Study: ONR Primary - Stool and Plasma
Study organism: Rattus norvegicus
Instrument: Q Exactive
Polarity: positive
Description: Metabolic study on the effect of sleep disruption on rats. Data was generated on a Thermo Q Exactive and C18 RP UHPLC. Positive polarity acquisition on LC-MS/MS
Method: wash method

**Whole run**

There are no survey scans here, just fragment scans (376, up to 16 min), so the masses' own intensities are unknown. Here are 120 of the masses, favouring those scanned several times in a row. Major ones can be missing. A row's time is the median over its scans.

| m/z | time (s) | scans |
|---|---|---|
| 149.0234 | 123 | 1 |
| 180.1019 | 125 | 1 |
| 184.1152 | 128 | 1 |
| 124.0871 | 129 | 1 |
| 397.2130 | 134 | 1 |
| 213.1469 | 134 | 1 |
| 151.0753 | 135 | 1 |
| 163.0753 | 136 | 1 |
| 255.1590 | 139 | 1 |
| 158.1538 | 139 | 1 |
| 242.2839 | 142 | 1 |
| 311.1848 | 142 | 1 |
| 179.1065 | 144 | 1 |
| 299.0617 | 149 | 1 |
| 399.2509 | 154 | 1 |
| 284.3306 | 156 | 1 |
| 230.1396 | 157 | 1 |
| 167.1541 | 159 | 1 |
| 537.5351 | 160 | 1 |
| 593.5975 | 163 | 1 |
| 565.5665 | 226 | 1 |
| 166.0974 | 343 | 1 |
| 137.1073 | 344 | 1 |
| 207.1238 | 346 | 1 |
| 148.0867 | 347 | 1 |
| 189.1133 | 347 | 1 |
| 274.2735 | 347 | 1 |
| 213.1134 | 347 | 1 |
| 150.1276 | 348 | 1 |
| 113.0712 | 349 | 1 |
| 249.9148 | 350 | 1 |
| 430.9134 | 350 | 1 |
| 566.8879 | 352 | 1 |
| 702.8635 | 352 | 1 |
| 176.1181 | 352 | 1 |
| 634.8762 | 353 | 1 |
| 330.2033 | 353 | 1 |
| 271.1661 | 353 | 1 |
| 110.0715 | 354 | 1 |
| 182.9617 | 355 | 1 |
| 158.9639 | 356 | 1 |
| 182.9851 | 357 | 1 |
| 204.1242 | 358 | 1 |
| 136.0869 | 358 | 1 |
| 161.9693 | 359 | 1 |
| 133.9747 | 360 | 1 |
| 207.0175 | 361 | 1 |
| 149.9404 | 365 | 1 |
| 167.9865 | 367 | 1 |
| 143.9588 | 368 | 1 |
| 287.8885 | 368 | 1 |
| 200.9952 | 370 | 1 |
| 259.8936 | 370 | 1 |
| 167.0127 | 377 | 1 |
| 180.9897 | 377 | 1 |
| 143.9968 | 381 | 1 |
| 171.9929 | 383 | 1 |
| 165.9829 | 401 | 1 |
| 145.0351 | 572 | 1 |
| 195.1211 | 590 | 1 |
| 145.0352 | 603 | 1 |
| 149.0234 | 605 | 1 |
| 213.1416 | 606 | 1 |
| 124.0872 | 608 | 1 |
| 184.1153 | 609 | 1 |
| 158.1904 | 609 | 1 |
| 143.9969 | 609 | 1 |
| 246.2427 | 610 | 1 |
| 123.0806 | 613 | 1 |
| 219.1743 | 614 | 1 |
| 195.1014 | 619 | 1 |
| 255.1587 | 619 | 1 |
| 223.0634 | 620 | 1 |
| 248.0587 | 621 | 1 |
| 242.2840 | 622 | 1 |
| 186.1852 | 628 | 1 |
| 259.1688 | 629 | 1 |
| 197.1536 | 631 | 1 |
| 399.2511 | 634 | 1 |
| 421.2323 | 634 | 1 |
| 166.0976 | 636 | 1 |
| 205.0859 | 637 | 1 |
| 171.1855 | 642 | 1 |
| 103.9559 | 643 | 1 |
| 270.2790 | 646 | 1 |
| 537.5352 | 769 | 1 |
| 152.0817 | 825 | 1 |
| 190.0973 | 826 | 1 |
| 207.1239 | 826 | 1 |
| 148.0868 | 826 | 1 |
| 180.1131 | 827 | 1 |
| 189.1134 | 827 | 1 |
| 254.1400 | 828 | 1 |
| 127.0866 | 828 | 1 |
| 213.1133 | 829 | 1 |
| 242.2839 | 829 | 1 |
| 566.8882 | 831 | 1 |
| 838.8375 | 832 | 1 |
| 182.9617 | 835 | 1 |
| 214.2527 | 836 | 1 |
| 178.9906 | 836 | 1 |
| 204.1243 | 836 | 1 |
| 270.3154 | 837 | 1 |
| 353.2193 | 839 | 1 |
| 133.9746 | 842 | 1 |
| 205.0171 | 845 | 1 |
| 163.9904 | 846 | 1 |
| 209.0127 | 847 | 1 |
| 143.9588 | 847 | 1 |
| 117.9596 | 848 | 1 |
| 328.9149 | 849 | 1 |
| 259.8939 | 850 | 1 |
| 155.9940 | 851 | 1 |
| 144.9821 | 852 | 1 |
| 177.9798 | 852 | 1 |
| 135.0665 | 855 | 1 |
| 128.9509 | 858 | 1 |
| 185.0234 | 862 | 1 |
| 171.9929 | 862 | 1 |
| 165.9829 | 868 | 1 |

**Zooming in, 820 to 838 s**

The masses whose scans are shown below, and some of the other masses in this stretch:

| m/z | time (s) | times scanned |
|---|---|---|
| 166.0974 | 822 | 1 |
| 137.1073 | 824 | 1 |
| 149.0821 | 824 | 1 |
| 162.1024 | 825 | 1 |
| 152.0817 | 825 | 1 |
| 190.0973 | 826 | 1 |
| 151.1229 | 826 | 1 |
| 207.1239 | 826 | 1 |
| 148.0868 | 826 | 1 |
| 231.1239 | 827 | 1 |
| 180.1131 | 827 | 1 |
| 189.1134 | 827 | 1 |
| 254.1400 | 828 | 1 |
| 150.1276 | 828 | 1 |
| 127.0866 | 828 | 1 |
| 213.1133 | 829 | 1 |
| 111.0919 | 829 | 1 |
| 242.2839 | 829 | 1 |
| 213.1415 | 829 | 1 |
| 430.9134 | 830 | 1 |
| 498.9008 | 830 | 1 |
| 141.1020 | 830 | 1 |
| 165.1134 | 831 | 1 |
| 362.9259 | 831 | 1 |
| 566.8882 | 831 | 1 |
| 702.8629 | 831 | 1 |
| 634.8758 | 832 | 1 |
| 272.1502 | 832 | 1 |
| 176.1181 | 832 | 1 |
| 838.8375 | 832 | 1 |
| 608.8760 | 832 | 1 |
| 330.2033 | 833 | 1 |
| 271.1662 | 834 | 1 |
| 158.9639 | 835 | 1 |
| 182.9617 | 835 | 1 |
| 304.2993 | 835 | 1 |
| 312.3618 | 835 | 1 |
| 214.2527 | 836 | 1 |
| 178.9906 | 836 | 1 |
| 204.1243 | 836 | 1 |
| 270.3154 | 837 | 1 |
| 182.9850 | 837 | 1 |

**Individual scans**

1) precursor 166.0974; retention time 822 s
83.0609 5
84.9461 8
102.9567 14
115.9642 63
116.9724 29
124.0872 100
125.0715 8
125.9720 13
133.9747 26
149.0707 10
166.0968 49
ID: Composition C8H12N3O+; not identified further. A better scan would help confirm this.

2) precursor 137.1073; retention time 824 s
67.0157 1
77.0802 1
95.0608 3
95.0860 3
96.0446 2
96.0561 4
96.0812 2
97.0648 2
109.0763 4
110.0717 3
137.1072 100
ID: Composition C8H13N2+; not identified further.

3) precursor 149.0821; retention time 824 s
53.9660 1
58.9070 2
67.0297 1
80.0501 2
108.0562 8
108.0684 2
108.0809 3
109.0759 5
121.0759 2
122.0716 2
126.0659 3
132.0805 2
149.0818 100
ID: Composition C7H9N4+; not identified further. (p = 1.00).
Annotated peaks:
  67.0297 = C3H3N2+
  80.0501 = C5H6N+
  108.0562 = C5H6N3+
  108.0684 = C6H8N2+•
  109.0759 = C6H9N2+
  122.0716 = C6H8N3+
  149.0818 = C7H9N4+ (precursor)

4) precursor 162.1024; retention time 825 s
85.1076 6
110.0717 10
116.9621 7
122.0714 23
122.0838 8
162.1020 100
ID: Likely formula C9H11N3 ([M+H]+, ion C9H12N3+). (p = 0.92).
Annotated peaks:
  110.0717 = C5H8N3+
  122.0714 = C6H8N3+
  122.0838 = C7H10N2+•
  162.1020 = C9H12N3+ (precursor)

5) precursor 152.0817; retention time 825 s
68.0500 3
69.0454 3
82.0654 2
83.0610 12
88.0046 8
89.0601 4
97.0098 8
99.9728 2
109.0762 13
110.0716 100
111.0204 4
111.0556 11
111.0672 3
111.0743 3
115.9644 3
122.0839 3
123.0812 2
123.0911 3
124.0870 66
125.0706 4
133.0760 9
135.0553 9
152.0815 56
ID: Composition C7H10N3O+; not identified further. (p = 1.00).
Annotated peaks:
  83.0610 = C4H7N2+
  109.0762 = C6H9N2+
  110.0716 = C5H8N3+
  111.0556 = C5H7N2O+
  124.0870 = C6H10N3+
  125.0706 = C6H9N2O+
  135.0553 = C7H7N2O+
  152.0815 = C7H10N3O+ (precursor)

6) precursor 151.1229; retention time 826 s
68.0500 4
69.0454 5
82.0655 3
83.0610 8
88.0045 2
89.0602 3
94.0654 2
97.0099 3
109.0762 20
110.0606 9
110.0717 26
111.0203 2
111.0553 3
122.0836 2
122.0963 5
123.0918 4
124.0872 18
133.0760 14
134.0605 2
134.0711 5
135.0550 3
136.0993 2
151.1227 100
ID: Ion formula probably C9H15N2+.

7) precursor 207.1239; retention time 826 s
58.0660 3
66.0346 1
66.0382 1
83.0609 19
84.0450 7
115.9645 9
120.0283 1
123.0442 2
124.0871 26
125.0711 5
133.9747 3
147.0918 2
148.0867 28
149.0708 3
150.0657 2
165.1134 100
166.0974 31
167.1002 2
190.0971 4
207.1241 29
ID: Composition C10H15N4O+; not identified further. (p = 1.00).
Annotated peaks:
  83.0609 = C4H7N2+
  84.0450 = C4H6NO+
  124.0871 = C6H10N3+
  125.0711 = C6H9N2O+
  148.0867 = C8H10N3+
  165.1134 = C8H13N4+
  166.0974 = C8H12N3O+
  207.1241 = C10H15N4O+ (precursor)

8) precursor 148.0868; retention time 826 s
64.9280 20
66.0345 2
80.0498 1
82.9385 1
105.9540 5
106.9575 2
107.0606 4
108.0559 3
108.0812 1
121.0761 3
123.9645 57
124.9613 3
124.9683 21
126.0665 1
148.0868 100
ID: Ion formula probably C8H10N3+. Possibly formed in the source.

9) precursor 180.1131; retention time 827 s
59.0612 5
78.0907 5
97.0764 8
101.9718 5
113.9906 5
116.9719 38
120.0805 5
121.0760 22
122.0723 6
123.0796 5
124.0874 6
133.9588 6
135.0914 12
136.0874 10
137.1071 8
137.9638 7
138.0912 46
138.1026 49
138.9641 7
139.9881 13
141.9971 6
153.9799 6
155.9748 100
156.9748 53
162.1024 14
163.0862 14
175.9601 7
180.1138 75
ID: Likely formula C9H13N3O ([M+H]+, ion C9H14N3O+).

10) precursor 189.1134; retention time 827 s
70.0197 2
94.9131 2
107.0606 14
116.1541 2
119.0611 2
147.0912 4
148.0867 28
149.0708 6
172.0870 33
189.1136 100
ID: Composition C10H13N4+; not identified further. (p = 1.00).
Annotated peaks:
  107.0606 = C6H7N2+
  119.0611 = C7H7N2+
  147.0912 = C9H11N2+
  148.0867 = C8H10N3+
  172.0870 = C10H10N3+
  189.1136 = C10H13N4+ (precursor)

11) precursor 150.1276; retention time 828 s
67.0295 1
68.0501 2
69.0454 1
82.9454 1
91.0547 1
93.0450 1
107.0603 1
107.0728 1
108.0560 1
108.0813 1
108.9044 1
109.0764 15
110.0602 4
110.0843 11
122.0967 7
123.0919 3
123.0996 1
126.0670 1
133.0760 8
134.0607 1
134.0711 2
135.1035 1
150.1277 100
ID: Composition C10H16N+; not identified further.

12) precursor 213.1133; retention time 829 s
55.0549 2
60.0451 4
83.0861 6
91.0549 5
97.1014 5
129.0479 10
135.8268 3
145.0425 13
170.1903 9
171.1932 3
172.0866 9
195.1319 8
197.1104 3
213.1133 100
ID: Composition C12H13N4+; not identified further. This ion alone may not settle the call.

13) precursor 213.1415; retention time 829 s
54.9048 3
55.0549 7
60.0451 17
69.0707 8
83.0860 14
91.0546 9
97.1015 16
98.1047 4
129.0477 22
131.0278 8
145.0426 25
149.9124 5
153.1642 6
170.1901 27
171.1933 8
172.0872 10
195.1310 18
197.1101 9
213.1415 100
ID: Losses from the precursor: H2O to 195.1310.

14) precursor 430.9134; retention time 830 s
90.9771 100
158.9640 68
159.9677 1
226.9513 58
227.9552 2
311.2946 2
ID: Likely salt cluster ion. (p = 0.84)

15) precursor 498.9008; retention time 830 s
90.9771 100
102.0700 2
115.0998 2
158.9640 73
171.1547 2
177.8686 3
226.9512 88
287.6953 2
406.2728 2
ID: Likely salt cluster ion. (p = 0.96)

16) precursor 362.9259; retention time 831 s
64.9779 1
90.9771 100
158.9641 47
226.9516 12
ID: Likely salt cluster ion. (p = 0.94)

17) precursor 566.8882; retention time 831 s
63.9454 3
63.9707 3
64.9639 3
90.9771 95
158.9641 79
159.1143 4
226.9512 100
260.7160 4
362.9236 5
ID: Likely salt cluster ion. (p = 0.80)

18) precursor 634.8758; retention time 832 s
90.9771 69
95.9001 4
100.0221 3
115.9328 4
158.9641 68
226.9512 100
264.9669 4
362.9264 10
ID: Likely salt cluster ion. (p = 0.80)

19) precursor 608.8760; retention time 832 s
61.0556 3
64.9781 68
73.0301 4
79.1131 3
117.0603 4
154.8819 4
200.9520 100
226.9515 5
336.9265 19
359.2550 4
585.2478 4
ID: Likely inorganic or metal-containing ion. (p = 0.80)

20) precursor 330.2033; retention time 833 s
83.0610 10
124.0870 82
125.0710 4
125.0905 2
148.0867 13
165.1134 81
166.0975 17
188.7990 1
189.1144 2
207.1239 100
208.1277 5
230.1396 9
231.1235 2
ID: Ion formula probably C16H24N7O+. This ion alone may not settle the call. (p = 0.62).
Annotated peaks:
  83.0610 = C4H7N2+
  124.0870 = C6H10N3+
  125.0710 = C6H9N2O+
  148.0867 = C8H10N3+
  165.1134 = C8H13N4+
  166.0975 = C8H12N3O+
  207.1239 = C10H15N4O+
  230.1396 = C12H16N5+

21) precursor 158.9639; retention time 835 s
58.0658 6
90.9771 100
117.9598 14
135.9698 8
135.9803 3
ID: Likely salt cluster ion. (p = 0.80)

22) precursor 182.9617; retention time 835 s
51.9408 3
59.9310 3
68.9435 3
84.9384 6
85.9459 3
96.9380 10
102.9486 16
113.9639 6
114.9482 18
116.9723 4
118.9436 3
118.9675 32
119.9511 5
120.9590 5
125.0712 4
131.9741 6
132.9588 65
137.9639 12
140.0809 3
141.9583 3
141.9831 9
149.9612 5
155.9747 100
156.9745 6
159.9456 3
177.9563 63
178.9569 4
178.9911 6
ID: Likely inorganic or metal-containing ion. (p = 0.80)

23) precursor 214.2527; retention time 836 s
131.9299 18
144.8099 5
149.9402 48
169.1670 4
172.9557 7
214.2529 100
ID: Ion formula probably C14H32N+.

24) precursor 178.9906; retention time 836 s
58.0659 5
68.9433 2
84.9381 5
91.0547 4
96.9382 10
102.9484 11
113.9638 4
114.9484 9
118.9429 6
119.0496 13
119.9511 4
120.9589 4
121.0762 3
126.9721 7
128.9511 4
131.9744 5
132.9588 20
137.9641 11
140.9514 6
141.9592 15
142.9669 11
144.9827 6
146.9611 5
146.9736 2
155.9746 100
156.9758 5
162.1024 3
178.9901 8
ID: Likely inorganic or metal-containing ion. (p = 0.80)

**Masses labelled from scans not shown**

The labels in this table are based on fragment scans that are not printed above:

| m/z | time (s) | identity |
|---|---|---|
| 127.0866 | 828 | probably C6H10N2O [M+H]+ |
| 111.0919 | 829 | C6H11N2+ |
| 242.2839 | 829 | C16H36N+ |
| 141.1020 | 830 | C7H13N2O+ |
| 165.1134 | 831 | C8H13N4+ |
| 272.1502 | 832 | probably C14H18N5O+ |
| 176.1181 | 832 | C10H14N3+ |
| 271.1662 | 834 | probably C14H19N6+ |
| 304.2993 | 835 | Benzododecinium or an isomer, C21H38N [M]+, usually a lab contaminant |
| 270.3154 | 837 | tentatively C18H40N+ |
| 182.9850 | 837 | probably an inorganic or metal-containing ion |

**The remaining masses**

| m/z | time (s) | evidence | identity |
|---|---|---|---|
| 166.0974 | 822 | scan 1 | probably C8H12N3O+ |
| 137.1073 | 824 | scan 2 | probably C8H13N2+ |
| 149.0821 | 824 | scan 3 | C7H9N4+ |
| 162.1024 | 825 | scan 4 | probably C9H11N3 [M+H]+ |
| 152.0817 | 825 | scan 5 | C7H10N3O+ |
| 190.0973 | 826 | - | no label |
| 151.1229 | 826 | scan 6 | tentatively C9H15N2+ |
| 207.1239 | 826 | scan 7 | C10H15N4O+ |
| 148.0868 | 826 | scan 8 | tentatively C8H10N3+ |
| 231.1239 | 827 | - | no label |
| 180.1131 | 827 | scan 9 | probably C9H13N3O [M+H]+ |
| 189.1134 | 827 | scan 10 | C10H13N4+ |
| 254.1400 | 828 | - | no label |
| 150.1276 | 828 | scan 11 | probably C10H16N+ |
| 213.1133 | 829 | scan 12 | probably C12H13N4+ |
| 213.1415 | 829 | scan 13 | no label |
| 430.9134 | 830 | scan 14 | probably a salt cluster ion |
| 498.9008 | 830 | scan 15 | probably a salt cluster ion |
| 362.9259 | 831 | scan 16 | probably a salt cluster ion |
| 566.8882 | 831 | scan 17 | probably a salt cluster ion |
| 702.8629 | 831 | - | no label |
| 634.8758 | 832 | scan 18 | probably a salt cluster ion |
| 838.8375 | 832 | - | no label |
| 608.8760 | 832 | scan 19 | probably an inorganic or metal-containing ion |
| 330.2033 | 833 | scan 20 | tentatively C16H24N7O+ |
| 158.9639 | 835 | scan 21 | probably a salt cluster ion |
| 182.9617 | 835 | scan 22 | probably an inorganic or metal-containing ion |
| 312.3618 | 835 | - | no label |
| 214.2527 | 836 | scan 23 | tentatively C14H32N+ |
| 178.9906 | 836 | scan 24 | probably an inorganic or metal-containing ion |
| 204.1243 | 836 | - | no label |